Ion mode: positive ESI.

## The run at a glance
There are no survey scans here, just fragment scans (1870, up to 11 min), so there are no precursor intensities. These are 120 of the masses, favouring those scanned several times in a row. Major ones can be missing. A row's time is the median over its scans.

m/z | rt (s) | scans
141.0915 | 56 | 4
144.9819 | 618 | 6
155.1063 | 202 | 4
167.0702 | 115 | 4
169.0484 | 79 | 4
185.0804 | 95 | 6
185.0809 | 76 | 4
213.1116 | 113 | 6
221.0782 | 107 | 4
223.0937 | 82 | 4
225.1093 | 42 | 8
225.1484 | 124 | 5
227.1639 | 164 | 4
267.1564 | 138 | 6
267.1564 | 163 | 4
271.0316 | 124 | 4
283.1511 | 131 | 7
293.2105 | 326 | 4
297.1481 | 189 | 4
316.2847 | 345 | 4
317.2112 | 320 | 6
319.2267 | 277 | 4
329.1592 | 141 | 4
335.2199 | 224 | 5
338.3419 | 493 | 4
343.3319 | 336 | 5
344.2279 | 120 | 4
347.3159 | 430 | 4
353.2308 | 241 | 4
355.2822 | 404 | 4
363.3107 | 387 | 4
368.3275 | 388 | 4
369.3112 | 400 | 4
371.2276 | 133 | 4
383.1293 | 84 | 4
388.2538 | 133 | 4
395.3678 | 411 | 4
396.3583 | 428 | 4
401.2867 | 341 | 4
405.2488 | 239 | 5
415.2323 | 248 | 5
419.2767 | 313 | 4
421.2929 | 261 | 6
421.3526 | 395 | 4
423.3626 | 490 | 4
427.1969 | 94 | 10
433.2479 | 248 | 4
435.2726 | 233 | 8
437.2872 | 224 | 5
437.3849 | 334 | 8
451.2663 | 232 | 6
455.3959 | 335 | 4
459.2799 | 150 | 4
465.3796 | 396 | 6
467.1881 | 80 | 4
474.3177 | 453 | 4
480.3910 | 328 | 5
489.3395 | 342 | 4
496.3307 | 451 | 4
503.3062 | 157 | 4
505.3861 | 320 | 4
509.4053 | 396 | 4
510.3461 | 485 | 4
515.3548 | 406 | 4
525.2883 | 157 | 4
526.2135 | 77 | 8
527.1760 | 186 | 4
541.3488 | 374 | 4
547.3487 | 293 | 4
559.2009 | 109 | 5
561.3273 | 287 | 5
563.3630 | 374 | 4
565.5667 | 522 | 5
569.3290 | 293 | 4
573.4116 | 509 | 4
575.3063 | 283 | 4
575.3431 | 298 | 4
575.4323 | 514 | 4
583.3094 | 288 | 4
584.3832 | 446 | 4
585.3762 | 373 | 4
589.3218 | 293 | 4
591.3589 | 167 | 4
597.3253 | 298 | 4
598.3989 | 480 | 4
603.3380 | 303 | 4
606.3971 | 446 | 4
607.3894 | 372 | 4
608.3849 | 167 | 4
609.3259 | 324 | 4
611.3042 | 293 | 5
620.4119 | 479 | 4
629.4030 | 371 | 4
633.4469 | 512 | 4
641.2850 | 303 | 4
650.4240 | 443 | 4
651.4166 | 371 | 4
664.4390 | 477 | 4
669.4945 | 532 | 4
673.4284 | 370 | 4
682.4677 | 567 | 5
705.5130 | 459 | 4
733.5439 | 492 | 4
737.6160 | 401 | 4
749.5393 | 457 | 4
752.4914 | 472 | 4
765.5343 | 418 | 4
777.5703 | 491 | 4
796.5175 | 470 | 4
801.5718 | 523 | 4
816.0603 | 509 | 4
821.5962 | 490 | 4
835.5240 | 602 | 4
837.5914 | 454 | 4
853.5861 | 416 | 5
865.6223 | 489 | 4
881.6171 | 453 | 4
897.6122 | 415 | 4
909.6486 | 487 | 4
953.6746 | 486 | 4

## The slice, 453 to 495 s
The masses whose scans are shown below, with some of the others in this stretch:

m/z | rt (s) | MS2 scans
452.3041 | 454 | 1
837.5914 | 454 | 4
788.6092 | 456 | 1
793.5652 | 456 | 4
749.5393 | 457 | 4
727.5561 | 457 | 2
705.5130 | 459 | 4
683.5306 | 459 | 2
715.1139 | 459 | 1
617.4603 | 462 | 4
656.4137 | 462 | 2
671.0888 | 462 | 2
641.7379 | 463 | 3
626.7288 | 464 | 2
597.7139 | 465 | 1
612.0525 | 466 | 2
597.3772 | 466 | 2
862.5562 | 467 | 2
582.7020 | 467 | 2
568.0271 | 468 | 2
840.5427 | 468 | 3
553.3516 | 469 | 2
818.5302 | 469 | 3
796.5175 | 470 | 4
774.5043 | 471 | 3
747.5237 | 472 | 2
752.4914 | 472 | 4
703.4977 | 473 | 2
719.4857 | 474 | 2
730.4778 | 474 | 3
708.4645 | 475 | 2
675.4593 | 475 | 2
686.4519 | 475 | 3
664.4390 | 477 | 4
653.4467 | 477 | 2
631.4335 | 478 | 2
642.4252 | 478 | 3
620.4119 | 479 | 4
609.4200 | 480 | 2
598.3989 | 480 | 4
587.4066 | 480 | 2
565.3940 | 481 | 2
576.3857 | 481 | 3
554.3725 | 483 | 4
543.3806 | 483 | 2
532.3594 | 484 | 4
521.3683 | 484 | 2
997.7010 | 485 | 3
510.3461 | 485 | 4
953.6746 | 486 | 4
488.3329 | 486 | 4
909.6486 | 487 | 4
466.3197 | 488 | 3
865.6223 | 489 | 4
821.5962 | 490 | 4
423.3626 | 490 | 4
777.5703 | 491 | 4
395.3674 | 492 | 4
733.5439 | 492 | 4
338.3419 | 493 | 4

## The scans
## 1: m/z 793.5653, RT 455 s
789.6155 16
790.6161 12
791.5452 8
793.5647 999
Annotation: Tentative composition C40H82NaO13+. Another ion of the same compound would help confirm this.

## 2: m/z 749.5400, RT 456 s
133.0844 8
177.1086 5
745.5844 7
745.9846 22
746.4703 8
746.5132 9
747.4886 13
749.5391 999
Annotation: Tentative composition C38H78NaO12+. Another ion of the same compound would help confirm this.

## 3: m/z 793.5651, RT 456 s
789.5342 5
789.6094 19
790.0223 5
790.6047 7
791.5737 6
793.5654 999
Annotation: Tentative composition C40H82NaO13+. Another ion of the same compound would help confirm this.

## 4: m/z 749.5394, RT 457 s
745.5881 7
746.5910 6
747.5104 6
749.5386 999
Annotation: Tentative composition C38H78NaO12+. Another ion of the same compound would help confirm this.

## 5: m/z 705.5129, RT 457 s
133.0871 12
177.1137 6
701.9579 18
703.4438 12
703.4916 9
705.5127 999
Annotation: Tentative composition C36H74NaO11+. Another ion of the same compound would help confirm this.

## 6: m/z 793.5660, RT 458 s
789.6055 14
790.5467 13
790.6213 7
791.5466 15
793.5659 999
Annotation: Tentative composition C40H82NaO13+. Another ion of the same compound would help confirm this.

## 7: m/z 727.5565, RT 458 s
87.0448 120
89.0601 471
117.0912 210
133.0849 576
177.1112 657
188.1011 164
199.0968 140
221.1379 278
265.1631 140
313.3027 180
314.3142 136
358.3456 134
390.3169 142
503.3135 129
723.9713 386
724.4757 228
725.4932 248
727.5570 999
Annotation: Tentative composition C38H79O12+.

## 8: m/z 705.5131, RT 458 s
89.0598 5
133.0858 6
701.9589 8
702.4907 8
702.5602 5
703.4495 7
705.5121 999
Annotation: Tentative composition C36H74NaO11+. Another ion of the same compound would help confirm this.

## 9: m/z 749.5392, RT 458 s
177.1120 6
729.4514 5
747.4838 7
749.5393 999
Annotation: Tentative composition C38H78NaO12+. Another ion of the same compound would help confirm this.

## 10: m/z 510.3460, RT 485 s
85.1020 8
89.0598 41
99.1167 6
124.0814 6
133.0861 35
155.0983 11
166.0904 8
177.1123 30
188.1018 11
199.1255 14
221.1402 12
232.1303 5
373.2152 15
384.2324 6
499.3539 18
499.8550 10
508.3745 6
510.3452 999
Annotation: Tentative composition C25H54NO5P2+. This scan alone may not settle the call.

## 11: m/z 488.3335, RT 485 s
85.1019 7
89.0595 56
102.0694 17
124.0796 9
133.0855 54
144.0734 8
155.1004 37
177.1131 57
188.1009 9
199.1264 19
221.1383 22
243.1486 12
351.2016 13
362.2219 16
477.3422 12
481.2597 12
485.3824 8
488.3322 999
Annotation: By mass alone: 89.0595 C4H9O2+.

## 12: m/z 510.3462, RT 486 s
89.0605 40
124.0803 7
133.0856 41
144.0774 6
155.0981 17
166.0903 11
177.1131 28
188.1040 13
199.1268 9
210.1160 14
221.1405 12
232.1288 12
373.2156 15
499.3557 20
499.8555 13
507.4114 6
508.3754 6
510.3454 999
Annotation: Tentative composition C25H54NO5P2+. This scan alone may not settle the call.

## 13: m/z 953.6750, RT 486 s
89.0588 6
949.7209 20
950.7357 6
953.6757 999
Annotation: Tentative composition C48H98NaO16+. Another ion of the same compound would help confirm this.

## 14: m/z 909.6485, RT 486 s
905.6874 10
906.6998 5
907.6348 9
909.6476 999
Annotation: Tentative composition C46H94NaO15+. Another ion of the same compound would help confirm this.

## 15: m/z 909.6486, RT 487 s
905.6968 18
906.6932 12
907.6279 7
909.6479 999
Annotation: Tentative composition C46H94NaO15+. Another ion of the same compound would help confirm this.

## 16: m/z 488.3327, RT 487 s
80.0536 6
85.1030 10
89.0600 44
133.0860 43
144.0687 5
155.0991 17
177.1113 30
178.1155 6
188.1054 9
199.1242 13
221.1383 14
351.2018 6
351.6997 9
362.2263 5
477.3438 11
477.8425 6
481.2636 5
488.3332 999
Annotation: By mass alone: 133.0860 C6H13O3+, 89.0600 C4H9O2+.

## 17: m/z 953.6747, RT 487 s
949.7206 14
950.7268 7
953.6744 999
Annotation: Tentative composition C48H98NaO16+. Another ion of the same compound would help confirm this.

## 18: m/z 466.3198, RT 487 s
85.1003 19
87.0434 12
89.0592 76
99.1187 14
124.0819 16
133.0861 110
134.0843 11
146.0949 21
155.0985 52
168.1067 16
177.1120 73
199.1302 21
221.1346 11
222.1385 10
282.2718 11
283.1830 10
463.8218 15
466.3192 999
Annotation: By mass alone: 133.0861 C6H13O3+, 89.0592 C4H9O2+, 87.0434 C4H7O2+, 85.1003 C6H13+.

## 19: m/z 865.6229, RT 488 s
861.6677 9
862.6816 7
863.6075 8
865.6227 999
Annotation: Tentative composition C44H90NaO14+. Another ion of the same compound would help confirm this.

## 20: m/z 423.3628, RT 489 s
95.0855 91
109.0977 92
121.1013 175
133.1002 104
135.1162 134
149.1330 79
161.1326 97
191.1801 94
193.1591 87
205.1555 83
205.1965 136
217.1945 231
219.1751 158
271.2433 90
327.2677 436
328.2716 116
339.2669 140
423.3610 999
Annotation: C30H47O+; most likely C30H46O as [M+H]+. No structure assigned. (p = 0.83).
Assigned peaks: m/z 423.3610 C30H47O+ (precursor); m/z 339.2669 C24H35O+; m/z 327.2677 C23H35O+; m/z 217.1945 C16H25+; m/z 193.1591 C13H21O+; m/z 191.1801 C14H23+; m/z 161.1326 C12H17+; m/z 149.1330 C11H17+; m/z 135.1162 C10H15+; m/z 133.1002 C10H13+; m/z 121.1013 C9H13+; m/z 95.0855 C7H11+

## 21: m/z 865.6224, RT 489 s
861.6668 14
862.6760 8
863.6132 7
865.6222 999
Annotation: Tentative composition C44H90NaO14+. Another ion of the same compound would help confirm this.

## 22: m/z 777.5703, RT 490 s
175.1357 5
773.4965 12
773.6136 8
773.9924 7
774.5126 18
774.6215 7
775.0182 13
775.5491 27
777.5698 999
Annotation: Tentative composition C40H82NaO12+. Another ion of the same compound would help confirm this.

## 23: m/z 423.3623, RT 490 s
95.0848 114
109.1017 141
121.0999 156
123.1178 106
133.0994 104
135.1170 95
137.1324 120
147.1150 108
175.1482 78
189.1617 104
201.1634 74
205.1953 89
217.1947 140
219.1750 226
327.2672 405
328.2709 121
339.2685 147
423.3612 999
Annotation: C30H47O+; most likely C30H46O as [M+H]+. No structure assigned. (p = 0.84).
Assigned peaks: m/z 423.3612 C30H47O+ (precursor); m/z 339.2685 C24H35O+; m/z 327.2672 C23H35O+; m/z 219.1750 C15H23O+; m/z 217.1947 C16H25+; m/z 205.1953 C15H25+; m/z 201.1634 C15H21+; m/z 175.1482 C13H19+; m/z 137.1324 C10H17+; m/z 135.1170 C10H15+; m/z 109.1017 C8H13+; m/z 95.0848 C7H11+

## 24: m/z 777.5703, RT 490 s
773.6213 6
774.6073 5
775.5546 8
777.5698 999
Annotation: Tentative composition C40H82NaO12+. Another ion of the same compound would help confirm this.

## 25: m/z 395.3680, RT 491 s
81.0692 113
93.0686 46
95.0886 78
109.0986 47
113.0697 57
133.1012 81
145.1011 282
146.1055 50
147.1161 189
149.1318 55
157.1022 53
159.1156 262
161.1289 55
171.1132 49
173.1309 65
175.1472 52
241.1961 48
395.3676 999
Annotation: Ion formula C29H47+; adduct and structure open. This scan alone may not settle the call. (p = 0.90).
Assigned peaks: m/z 395.3676 C29H47+ (precursor); m/z 175.1472 C13H19+; m/z 159.1156 C12H15+; m/z 149.1318 C11H17+; m/z 147.1161 C11H15+; m/z 145.1011 C11H13+; m/z 133.1012 C10H13+; m/z 81.0692 C6H9+

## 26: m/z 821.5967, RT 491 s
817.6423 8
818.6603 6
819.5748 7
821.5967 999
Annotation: Tentative composition C42H86NaO13+. Another ion of the same compound would help confirm this.

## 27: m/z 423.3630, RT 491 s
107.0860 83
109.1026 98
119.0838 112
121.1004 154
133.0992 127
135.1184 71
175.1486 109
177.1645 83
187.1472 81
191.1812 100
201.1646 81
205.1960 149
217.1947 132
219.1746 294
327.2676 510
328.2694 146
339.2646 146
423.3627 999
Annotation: C30H47O+; most likely C30H46O as [M+H]+. No structure assigned. (p = 0.83).
Assigned peaks: m/z 423.3627 C30H47O+ (precursor); m/z 327.2676 C23H35O+; m/z 219.1746 C15H23O+; m/z 217.1947 C16H25+; m/z 187.1472 C14H19+; m/z 175.1486 C13H19+; m/z 121.1004 C9H13+; m/z 107.0860 C8H11+

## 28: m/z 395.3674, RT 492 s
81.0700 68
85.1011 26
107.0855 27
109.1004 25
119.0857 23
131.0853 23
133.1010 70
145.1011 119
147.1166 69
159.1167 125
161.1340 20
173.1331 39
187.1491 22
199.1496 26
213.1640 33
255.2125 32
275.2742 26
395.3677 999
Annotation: Tentative composition C29H47+. (p = 0.88).
Assigned peaks: m/z 395.3677 C29H47+ (precursor); m/z 213.1640 C16H21+; m/z 173.1331 C13H17+; m/z 159.1167 C12H15+; m/z 147.1166 C11H15+; m/z 145.1011 C11H13+; m/z 133.1010 C10H13+; m/z 131.0853 C10H11+; m/z 119.0857 C9H11+; m/z 109.1004 C8H13+; m/z 107.0855 C8H11+; m/z 85.1011 C6H13+; m/z 81.0700 C6H9+
Chance of each structure: Ikshusterol, CCC(CCC(C)C1CCC2C3C(O)C=C4CC(O)CCC4(C)C3CCC12C)C(C)C as [M+H-2H2O]+ 0.19; Stigmast-4-ene-3,6-diol, CCC(CCC(C)C1CCC2C3CC(O)C4=CC(O)CCC4(C)C3CCC12C)C(C)C as [M+H-2H2O]+ 0.04; CCC(CCC(C)C1CCC2C3C=CC4=CC=CCC4(C)C3CCC12C)C(C)C as [M+H]+ 0.04; something else 0.73

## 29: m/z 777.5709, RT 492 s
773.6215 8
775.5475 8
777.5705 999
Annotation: Tentative composition C40H82NaO12+. Another ion of the same compound would help confirm this.

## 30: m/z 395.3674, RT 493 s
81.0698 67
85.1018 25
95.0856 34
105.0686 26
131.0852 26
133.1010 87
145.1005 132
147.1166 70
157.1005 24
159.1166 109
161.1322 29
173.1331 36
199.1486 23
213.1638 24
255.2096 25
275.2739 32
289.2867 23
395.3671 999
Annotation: Tentative composition C29H47+. (p = 0.88).
Assigned peaks: m/z 395.3671 C29H47+ (precursor); m/z 275.2739 C20H35+; m/z 255.2096 C19H27+; m/z 213.1638 C16H21+; m/z 199.1486 C15H19+; m/z 173.1331 C13H17+; m/z 161.1322 C12H17+; m/z 159.1166 C12H15+; m/z 157.1005 C12H13+; m/z 147.1166 C11H15+; m/z 145.1005 C11H13+; m/z 133.1010 C10H13+; m/z 131.0852 C10H11+; m/z 95.0856 C7H11+; m/z 85.1018 C6H13+; m/z 81.0698 C6H9+
Chance of each structure: Ikshusterol, CCC(CCC(C)C1CCC2C3C(O)C=C4CC(O)CCC4(C)C3CCC12C)C(C)C as [M+H-2H2O]+ 0.19; Stigmast-4-ene-3,6-diol, CCC(CCC(C)C1CCC2C3CC(O)C4=CC(O)CCC4(C)C3CCC12C)C(C)C as [M+H-2H2O]+ 0.04; CCC(CCC(C)C1CCC2C3C=CC4=CC=CCC4(C)C3CCC12C)C(C)C as [M+H]+ 0.04; something else 0.73

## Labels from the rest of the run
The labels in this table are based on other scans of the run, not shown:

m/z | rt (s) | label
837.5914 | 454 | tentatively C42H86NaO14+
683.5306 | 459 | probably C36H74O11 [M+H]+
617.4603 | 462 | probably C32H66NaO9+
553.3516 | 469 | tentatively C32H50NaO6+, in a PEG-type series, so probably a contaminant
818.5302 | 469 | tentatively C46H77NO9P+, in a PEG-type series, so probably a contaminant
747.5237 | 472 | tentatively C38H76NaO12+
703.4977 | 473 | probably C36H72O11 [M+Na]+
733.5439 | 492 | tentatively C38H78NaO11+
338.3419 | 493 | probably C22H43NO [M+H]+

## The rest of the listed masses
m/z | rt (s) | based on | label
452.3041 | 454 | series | likely an ethoxylated polymer, one of a series 44.026 Da apart in neutral mass
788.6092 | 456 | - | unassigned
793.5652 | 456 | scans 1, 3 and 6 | tentatively C40H82NaO13+
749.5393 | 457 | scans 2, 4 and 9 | tentatively C38H78NaO12+
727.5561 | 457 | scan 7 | tentatively C38H79O12+
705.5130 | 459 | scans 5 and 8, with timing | probably [M+Na]+ of the molecule that gives 683.5306 (C36H74O11)
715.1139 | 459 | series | likely an ethoxylated polymer, one of a series 44.026 Da apart in neutral mass
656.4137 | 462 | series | likely an ethoxylated polymer, one of a series 44.026 Da apart in neutral mass
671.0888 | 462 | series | likely an ethoxylated polymer, one of a series 44.026 Da apart in neutral mass
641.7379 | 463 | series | likely an ethoxylated polymer, one of a series 44.026 Da apart in neutral mass
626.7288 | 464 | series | likely an ethoxylated polymer, one of a series 44.026 Da apart in neutral mass
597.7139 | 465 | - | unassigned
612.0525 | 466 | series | likely an ethoxylated polymer, one of a series 44.026 Da apart in neutral mass
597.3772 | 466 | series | likely an ethoxylated polymer, one of a series 44.026 Da apart in neutral mass
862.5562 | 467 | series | likely an ethoxylated polymer, one of a series 44.026 Da apart in neutral mass
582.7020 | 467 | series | likely an ethoxylated polymer, one of a series 44.026 Da apart in neutral mass
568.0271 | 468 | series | likely an ethoxylated polymer, one of a series 44.026 Da apart in neutral mass
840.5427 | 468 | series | likely an ethoxylated polymer, one of a series 44.026 Da apart in neutral mass
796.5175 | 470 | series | likely an ethoxylated polymer, one of a series 44.026 Da apart in neutral mass
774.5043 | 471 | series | likely an ethoxylated polymer, one of a series 44.026 Da apart in neutral mass
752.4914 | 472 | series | likely an ethoxylated polymer, one of a series 44.026 Da apart in neutral mass
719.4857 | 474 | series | likely an ethoxylated polymer, one of a series 44.026 Da apart in neutral mass
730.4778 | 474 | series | likely an ethoxylated polymer, one of a series 44.026 Da apart in neutral mass
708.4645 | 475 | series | likely an ethoxylated polymer, one of a series 44.026 Da apart in neutral mass
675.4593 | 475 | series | likely an ethoxylated polymer, one of a series 44.026 Da apart in neutral mass
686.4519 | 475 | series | likely an ethoxylated polymer, one of a series 44.026 Da apart in neutral mass
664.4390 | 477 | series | likely an ethoxylated polymer, one of a series 44.026 Da apart in neutral mass
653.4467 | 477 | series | likely an ethoxylated polymer, one of a series 44.026 Da apart in neutral mass
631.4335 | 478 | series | likely an ethoxylated polymer, one of a series 44.026 Da apart in neutral mass
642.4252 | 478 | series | likely an ethoxylated polymer, one of a series 44.026 Da apart in neutral mass
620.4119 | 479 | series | likely an ethoxylated polymer, one of a series 44.026 Da apart in neutral mass
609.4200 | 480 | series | likely an ethoxylated polymer, one of a series 44.026 Da apart in neutral mass
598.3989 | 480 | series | likely an ethoxylated polymer, one of a series 44.026 Da apart in neutral mass
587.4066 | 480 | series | likely an ethoxylated polymer, one of a series 44.026 Da apart in neutral mass
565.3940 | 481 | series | likely an ethoxylated polymer, one of a series 44.026 Da apart in neutral mass
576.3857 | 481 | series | likely an ethoxylated polymer, one of a series 44.026 Da apart in neutral mass
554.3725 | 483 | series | likely an ethoxylated polymer, one of a series 44.026 Da apart in neutral mass
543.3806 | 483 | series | likely an ethoxylated polymer, one of a series 44.026 Da apart in neutral mass
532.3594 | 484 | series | likely an ethoxylated polymer, one of a series 44.026 Da apart in neutral mass
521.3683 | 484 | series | likely an ethoxylated polymer, one of a series 44.026 Da apart in neutral mass
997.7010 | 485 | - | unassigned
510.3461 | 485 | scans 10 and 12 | tentatively C25H54NO5P2+, in a PEG-type series, so probably a contaminant
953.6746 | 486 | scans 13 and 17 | tentatively C48H98NaO16+
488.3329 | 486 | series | likely an ethoxylated polymer, one of a series 44.026 Da apart in neutral mass
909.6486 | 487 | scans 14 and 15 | tentatively C46H94NaO15+
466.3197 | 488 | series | likely an ethoxylated polymer, one of a series 44.026 Da apart in neutral mass
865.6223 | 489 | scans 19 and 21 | tentatively C44H90NaO14+
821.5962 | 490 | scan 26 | tentatively C42H86NaO13+
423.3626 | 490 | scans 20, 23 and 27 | probably C30H46O [M+H]+
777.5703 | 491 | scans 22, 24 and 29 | tentatively C40H82NaO12+
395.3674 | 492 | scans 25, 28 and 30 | probably C29H47+

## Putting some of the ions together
- At 459 s, 2 masses probably come from one molecule, C36H74O11: 683.5306 [M+H]+ and 705.5130 [M+Na]+.